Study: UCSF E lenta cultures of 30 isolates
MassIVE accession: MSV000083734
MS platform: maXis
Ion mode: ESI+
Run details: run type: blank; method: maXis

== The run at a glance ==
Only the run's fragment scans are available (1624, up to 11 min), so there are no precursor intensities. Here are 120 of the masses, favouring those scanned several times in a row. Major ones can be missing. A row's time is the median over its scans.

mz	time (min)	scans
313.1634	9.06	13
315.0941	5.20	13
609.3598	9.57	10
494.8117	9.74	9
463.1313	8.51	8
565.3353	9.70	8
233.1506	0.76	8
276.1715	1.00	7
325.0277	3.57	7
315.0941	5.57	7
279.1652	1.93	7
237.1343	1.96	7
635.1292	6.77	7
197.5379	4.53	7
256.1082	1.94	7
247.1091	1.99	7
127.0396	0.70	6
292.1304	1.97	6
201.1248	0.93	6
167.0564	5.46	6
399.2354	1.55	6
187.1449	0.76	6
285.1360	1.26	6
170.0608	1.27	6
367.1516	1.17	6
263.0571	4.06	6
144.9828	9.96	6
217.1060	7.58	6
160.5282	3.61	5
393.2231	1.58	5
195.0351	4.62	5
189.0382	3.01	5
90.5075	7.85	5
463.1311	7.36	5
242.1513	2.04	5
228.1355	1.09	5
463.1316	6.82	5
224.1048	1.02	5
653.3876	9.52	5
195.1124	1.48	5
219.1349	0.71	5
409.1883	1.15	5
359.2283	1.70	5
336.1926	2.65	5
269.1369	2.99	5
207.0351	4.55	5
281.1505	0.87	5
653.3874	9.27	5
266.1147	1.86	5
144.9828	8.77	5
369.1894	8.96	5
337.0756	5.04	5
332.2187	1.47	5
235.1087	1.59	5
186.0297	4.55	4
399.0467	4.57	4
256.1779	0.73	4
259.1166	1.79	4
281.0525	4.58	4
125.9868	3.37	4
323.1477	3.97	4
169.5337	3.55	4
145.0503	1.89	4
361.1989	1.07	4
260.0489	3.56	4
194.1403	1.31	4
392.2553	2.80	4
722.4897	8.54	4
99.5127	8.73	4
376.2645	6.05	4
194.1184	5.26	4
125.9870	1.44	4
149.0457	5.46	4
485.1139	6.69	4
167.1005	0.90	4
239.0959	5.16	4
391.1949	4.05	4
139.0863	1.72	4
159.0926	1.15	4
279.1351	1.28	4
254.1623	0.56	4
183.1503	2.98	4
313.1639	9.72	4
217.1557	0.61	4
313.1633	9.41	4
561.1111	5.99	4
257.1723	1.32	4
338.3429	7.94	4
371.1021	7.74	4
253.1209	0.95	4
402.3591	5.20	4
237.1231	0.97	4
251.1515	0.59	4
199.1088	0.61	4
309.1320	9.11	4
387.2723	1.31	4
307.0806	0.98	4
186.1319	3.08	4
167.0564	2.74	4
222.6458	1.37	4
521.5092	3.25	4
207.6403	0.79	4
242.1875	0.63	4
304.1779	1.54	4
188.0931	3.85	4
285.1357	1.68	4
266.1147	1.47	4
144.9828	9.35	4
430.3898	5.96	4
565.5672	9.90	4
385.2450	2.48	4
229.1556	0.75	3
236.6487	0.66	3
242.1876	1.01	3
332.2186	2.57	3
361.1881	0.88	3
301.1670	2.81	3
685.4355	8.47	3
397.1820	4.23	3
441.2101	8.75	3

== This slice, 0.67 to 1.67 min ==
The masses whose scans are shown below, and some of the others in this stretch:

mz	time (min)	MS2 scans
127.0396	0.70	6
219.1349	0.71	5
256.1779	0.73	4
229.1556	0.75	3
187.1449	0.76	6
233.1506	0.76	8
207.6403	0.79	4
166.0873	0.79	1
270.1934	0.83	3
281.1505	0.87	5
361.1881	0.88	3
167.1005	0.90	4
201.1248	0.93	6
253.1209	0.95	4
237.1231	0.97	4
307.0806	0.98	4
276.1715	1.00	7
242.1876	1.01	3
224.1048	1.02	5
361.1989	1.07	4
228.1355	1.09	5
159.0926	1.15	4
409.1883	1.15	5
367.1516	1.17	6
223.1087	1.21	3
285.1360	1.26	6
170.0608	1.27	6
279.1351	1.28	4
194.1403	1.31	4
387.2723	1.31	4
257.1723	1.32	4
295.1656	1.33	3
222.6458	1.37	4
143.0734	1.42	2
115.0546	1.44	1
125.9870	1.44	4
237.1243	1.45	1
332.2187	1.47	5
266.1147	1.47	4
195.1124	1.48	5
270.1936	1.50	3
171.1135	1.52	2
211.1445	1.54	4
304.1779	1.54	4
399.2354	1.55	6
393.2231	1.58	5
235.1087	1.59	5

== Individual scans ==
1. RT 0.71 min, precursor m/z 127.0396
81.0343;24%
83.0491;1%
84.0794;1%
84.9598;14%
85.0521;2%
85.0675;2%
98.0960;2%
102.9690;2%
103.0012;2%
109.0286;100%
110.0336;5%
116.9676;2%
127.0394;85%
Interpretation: Composition C6H7O3+; not identified further. Estimated probability 1.00.
Peak formulas, by exact mass:
  m/z 81.0343 C5H5O+ (CH2O2 lost)
  m/z 109.0286 C6H5O2+ (H2O lost)
  m/z 127.0394 precursor

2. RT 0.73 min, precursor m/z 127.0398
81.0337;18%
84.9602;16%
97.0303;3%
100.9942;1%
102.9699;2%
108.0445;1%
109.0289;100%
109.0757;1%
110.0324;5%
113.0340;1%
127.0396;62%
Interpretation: Composition C6H7O3+; not identified further. Estimated probability 1.00.
Peak formulas, by exact mass:
  m/z 81.0337 C5H5O+ (CH2O2 lost)
  m/z 109.0289 C6H5O2+ (H2O lost)
  m/z 127.0396 precursor

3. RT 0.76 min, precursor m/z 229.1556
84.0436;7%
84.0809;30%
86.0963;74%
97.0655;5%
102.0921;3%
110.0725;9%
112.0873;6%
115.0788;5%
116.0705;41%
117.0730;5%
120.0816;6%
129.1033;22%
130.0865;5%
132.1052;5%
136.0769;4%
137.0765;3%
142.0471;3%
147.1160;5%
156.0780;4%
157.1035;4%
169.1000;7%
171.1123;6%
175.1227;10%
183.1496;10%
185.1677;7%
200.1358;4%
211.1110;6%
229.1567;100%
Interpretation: Ion C11H21N2O3+, likely [M+H]+ of C11H20N2O3; structure open. Estimated probability 0.91. Class: Carboxylic acids and derivatives.
Peak formulas, by exact mass:
  m/z 84.0436 C4H6NO+
  m/z 84.0809 C5H10N+
  m/z 86.0963 C5H12N+
  m/z 97.0655 C6H9O+
  m/z 102.0921 C5H12NO+
  m/z 116.0705 C5H10NO2+
  m/z 120.0816 C8H10N+
  m/z 129.1033 C6H13N2O+
  m/z 130.0865 C6H12NO2+ (C5H9NO lost)
  m/z 136.0769 C8H10NO+
  m/z 171.1123 C8H15N2O2+ (C3H6O lost)
  m/z 175.1227 C11H15N2+ (3 H2O lost)
  m/z 183.1496 C10H19N2O+ (CH2O2 lost)
  m/z 229.1567 precursor

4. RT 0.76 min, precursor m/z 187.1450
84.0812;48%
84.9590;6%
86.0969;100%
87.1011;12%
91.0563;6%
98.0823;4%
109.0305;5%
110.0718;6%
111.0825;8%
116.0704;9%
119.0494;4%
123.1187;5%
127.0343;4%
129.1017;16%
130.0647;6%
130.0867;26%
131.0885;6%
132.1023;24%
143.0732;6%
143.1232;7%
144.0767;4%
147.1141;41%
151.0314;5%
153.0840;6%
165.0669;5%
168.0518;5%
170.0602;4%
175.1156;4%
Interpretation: Composition C9H19N2O2+; not identified further. Estimated probability 0.97.
Peak formulas, by exact mass:
  m/z 84.0812 C5H10N+
  m/z 86.0969 C5H12N+
  m/z 116.0704 C5H10NO2+ (C4H9N lost)
  m/z 129.1017 C6H13N2O+ (C3H6O lost)
  m/z 130.0867 C6H12NO2+ (C3H7N lost)
  m/z 132.1023 C6H14NO2+ (C3H5N lost)
  m/z 147.1141 C6H15N2O2+ (C3H4 lost)

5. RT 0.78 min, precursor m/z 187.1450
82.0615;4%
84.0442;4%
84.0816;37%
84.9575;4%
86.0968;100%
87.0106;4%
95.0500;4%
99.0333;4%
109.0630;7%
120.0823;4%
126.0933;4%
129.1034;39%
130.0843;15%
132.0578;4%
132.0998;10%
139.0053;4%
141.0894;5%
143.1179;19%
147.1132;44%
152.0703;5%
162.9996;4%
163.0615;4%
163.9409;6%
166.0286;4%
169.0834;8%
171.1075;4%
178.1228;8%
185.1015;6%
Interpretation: Composition C9H19N2O2+; not identified further. Estimated probability 0.97.
Peak formulas, by exact mass:
  m/z 84.0442 C4H6NO+
  m/z 84.0816 C5H10N+
  m/z 86.0968 C5H12N+
  m/z 129.1034 C6H13N2O+ (C3H6O lost)
  m/z 143.1179 C7H15N2O+ (C2H4O lost)
  m/z 147.1132 C6H15N2O2+ (C3H4 lost)

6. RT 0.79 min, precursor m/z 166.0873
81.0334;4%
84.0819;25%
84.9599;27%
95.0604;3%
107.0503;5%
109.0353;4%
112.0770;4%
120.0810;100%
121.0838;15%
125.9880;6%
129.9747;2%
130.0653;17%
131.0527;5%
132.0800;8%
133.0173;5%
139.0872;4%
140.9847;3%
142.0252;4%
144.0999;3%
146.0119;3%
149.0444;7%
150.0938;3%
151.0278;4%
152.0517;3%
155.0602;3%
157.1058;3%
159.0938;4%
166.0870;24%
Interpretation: Ion C9H12NO2+, likely [M+H]+ of C9H11NO2; structure open. Estimated probability 0.98.
Peak formulas, by exact mass:
  m/z 81.0334 C5H5O+ (C4H7NO lost)
  m/z 84.0819 C5H10N+ (C4H2O2 lost)
  m/z 107.0503 C7H7O+ (C2H5NO lost)
  m/z 120.0810 C8H10N+ (CH2O2 lost)
  m/z 130.0653 C9H8N+ (2 H2O lost)
  m/z 166.0870 precursor

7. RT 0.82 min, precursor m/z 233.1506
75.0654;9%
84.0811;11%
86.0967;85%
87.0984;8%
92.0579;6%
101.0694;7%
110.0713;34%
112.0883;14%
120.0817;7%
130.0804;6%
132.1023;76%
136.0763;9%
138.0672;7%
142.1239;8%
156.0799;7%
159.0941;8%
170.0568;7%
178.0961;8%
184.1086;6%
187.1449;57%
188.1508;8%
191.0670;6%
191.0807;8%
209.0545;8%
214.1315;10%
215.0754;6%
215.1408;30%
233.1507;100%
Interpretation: Ion C10H21N2O4+, likely [M+H]+ of C10H20N2O4; structure open. Estimated probability 0.95. Class: Carboxylic acids and derivatives.
Ranked candidates for C10H20N2O4 [M+H]+:
  Threonylleucine, CC(C)CC(NC(=O)C(N)C(C)O)C(=O)O 0.06
  Thr-Ile, CCC(C)C(NC(=O)C(N)C(C)O)C(=O)O 0.04
  none of these 0.90
Peak formulas, by exact mass:
  m/z 84.0811 C5H10N+
  m/z 86.0967 C5H12N+
  m/z 120.0817 C8H10N+
  m/z 132.1023 C6H14NO2+
  m/z 136.0763 C8H10NO+
  m/z 142.1239 C8H16NO+ (C2H5NO3 lost)
  m/z 187.1449 C9H19N2O2+ (CH2O2 lost)
  m/z 215.1408 C10H19N2O3+ (H2O lost)
  m/z 233.1507 precursor

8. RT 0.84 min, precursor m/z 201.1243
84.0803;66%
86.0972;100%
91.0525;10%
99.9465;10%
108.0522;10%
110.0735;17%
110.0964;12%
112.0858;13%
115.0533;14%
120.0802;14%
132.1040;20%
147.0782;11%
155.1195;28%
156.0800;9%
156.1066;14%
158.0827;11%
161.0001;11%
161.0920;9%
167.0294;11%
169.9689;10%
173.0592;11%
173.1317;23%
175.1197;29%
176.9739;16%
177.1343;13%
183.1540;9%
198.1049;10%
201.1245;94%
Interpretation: Composition C9H17N2O3+; not identified further. Estimated probability 0.93. Class: Carboxylic acids and derivatives.
Peak formulas, by exact mass:
  m/z 84.0803 C5H10N+
  m/z 86.0972 C5H12N+
  m/z 110.0964 C7H12N+ (C2H5NO3 lost)
  m/z 120.0802 C8H10N+
  m/z 161.0920 C6H13N2O3+ (C3H4 lost)
  m/z 201.1245 precursor

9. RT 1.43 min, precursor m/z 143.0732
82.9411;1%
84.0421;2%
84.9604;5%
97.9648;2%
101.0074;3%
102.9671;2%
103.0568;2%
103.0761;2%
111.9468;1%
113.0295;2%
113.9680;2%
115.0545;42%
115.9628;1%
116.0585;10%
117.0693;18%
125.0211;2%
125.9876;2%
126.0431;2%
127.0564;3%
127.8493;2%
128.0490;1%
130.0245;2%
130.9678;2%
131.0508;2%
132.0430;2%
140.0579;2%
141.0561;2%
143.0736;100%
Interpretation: Low-mass fragments fit 115.0545 C9H7+.

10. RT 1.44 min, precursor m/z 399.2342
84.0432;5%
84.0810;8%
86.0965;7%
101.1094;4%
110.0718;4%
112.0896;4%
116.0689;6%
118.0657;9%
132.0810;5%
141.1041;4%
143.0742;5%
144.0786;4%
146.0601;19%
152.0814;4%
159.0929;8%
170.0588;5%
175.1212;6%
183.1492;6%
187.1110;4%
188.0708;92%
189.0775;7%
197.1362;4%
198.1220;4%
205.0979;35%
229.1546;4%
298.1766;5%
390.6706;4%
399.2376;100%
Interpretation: [M+H]+ of C17H30N6O5; a weak lead is Pyroglutamylisoleucylarginine, CCC(C)C(NC(=O)C1CCC(=O)N1)C(=O)NC(CCCN=C(N)N)C(=O)O or something close to it. Estimated probability 0.64.
Peak formulas, by exact mass:
  m/z 84.0810 C5H10N+
  m/z 86.0965 C5H12N+
  m/z 110.0718 C5H8N3+
  m/z 118.0657 C8H8N+
  m/z 132.0810 C9H10N+
  m/z 146.0601 C9H8NO+
  m/z 152.0814 C7H10N3O+
  m/z 159.0929 C10H11N2+
  m/z 183.1492 C10H19N2O+
  m/z 188.0708 C11H10NO2+
  m/z 189.0775 C9H9N4O+
  m/z 205.0979 C11H13N2O2+
  m/z 229.1546 C11H21N2O3+
  m/z 298.1766 C14H24N3O4+
  m/z 399.2376 precursor

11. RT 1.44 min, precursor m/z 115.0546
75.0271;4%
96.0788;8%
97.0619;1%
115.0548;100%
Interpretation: Ion formula probably C9H7+. A better scan would help confirm this.

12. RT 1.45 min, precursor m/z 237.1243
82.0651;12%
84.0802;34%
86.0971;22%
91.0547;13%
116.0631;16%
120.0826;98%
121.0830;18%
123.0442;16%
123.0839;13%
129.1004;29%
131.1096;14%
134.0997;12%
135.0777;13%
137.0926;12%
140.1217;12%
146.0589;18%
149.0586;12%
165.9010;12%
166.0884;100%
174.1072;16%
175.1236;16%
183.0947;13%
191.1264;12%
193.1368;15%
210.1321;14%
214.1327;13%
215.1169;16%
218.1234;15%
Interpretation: Ion C12H17N2O3+, likely [M+H]+ of C12H16N2O3; structure open. Much of the strong signal is not assigned to this ion.

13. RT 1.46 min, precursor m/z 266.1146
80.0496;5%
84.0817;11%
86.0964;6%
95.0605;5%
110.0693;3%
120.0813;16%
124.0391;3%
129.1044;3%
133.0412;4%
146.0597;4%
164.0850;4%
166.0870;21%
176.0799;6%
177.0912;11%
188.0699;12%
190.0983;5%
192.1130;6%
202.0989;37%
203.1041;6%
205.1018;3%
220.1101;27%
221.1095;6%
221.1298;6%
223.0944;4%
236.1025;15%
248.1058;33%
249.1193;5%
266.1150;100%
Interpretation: Ion C12H16N3O4+, likely [M+H]+ of C12H15N3O4; structure open. Estimated probability 0.84.
Peak formulas, by exact mass:
  m/z 80.0496 C5H6N+
  m/z 84.0817 C5H10N+
  m/z 86.0964 C5H12N+
  m/z 95.0605 C5H7N2+
  m/z 120.0813 C8H10N+
  m/z 124.0391 C6H6NO2+
  m/z 146.0597 C9H8NO+
  m/z 166.0870 C9H12NO2+
  m/z 177.0912 C11H13O2+ (CH3N3O2 lost)
  m/z 188.0699 C11H10NO2+ (CH6N2O2 lost)
  m/z 190.0983 C10H12N3O+ (C2H4O3 lost)
  m/z 192.1130 C10H14N3O+ (C2H2O3 lost)
  m/z 202.0989 C11H12N3O+ (CH2O2 + H2O lost)
  m/z 223.0944 C10H13N3O3+•
  m/z 236.1025 C11H14N3O3+ (CH2O lost)
  m/z 266.1150 precursor

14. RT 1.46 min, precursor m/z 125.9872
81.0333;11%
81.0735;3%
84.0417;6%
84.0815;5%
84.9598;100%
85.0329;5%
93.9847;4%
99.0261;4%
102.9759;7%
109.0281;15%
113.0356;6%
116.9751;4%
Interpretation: Reads as inorganic or metal-containing ion. A better scan would help confirm this. Estimated probability 0.61.

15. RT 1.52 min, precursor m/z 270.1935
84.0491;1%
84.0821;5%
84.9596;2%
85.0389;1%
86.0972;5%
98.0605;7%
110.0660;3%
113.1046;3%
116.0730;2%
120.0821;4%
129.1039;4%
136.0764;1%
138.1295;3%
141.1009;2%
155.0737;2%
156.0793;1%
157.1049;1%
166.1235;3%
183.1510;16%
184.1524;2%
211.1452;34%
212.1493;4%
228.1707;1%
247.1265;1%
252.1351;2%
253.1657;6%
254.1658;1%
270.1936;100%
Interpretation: Ion C12H24N5O2+, likely [M+H]+ of C12H23N5O2; structure open. A better scan would help confirm this. Estimated probability 0.70.
Ranked candidates for C12H23N5O2 [M+H]+:
  cyclo(L-Leu-Arg), CC(C)CC1NC(=O)C(CCCNC(=N)N)NC1=O 0.24
  CCC(C)C1NC(=O)C(CCCNC(=N)N)NC1=O (in silico) 0.03
  none of these 0.73
Peak formulas, by exact mass:
  m/z 86.0972 C5H12N+
  m/z 98.0605 C5H8NO+
  m/z 166.1235 C10H16NO+
  m/z 211.1452 C11H19N2O2+ (CH5N3 lost)
  m/z 253.1657 C12H21N4O2+ (NH3 lost)
  m/z 270.1936 precursor

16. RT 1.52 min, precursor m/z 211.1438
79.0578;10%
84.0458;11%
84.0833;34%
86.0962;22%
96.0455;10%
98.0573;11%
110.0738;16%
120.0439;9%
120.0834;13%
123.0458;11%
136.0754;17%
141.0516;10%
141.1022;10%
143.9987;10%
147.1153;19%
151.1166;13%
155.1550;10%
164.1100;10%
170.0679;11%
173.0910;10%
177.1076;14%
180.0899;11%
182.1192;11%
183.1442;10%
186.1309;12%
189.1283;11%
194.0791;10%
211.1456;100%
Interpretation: Ion formula probably C11H19N2O2+. A better scan would help confirm this.

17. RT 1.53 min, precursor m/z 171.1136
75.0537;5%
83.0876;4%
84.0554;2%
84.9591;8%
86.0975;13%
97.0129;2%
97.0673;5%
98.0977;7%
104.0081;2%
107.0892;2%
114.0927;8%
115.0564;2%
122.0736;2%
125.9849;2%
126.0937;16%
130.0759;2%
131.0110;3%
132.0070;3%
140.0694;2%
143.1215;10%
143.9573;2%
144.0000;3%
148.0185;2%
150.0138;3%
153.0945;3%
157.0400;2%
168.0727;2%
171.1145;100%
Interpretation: Composition C8H15N2O2+; not identified further.

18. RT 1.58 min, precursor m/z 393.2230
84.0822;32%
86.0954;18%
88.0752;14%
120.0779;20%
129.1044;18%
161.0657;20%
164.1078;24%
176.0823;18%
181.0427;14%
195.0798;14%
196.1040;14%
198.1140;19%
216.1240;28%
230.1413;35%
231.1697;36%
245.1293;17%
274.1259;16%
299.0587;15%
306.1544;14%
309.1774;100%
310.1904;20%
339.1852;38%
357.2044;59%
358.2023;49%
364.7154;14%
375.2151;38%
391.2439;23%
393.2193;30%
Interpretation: Ion formula probably C17H33N2O8+. A better scan would help confirm this. Estimated probability 0.81.
Peak formulas, by exact mass:
  m/z 88.0752 C4H10NO+
  m/z 164.1078 C10H14NO+
  m/z 195.0798 C14H11O+
  m/z 198.1140 C10H16NO3+
  m/z 216.1240 C10H18NO4+
  m/z 230.1413 C14H18N2O+•
  m/z 231.1697 C11H23N2O3+
  m/z 245.1293 C14H17N2O2+
  m/z 306.1544 C13H24NO7+ (C4H9NO lost)
  m/z 310.1904 C16H26N2O4+•
  m/z 357.2044 C17H29N2O6+ (2 H2O lost)
  m/z 375.2151 C17H31N2O7+ (H2O lost)
  m/z 393.2193 precursor

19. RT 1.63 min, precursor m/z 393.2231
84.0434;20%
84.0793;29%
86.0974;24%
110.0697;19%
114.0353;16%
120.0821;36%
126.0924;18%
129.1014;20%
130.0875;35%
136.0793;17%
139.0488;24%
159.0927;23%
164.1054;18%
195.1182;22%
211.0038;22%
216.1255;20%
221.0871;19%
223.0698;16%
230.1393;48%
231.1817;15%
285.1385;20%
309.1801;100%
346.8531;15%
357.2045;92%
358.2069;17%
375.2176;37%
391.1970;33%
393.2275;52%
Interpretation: Low-mass fragments fit 130.0875 C6H12NO2+, 126.0924 C7H12NO+, 86.0974 C5H12N+. Often a marker: 86.0974 (leucine or isoleucine immonium); isomers are possible.

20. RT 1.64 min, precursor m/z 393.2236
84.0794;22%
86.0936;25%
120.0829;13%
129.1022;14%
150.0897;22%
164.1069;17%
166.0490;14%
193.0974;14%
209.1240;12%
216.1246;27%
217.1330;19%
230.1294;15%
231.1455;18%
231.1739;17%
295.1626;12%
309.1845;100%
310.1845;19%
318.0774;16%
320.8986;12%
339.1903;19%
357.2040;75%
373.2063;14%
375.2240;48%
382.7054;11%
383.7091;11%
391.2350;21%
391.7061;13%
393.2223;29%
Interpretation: Ion formula probably C17H33N2O8+. A better scan would help confirm this.

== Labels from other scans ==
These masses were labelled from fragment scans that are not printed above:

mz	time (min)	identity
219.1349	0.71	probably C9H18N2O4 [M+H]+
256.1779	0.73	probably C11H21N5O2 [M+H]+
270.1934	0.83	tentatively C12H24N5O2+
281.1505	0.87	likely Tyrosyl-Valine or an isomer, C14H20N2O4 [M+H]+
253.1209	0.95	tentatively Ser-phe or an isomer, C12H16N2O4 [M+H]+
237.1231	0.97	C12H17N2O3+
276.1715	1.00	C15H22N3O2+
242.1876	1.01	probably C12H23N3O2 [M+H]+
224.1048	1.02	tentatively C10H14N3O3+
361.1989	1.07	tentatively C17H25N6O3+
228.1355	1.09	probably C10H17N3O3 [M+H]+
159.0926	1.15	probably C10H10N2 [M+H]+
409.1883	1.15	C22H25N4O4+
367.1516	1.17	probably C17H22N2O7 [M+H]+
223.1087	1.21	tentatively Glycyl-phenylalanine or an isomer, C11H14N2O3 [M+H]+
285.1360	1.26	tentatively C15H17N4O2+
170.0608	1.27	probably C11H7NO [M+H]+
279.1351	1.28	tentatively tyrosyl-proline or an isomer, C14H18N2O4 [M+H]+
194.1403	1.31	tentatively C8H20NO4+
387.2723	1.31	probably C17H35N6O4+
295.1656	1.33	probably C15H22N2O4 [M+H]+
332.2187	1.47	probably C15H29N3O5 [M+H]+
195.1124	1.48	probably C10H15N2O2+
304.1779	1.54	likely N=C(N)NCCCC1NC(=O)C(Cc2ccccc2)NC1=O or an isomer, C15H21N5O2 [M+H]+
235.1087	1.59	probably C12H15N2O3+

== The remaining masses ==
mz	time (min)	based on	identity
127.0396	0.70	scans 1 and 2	C6H7O3+
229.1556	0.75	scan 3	probably C11H20N2O3 [M+H]+
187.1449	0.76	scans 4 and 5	C9H19N2O2+
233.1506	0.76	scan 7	probably C10H20N2O4 [M+H]+
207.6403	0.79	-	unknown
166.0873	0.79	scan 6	probably C9H11NO2 [M+H]+
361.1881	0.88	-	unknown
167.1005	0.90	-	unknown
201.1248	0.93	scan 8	C9H17N2O3+
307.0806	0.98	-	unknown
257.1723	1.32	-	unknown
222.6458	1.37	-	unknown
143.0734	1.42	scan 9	unknown
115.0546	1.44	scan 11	tentatively C9H7+
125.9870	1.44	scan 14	probably an inorganic or metal-containing ion
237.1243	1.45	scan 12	probably C12H16N2O3 [M+H]+ (the spectrum may be mixed)
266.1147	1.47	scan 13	probably C12H15N3O4 [M+H]+
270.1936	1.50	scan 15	probably C12H23N5O2 [M+H]+
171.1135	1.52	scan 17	probably C8H15N2O2+
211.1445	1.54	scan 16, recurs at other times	tentatively C11H19N2O2+ (perhaps background, or a peak's tail)
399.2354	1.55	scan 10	tentatively Pyroglutamylisoleucylarginine or an isomer, C17H30N6O5 [M+H]+
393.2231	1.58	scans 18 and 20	tentatively C17H33N2O8+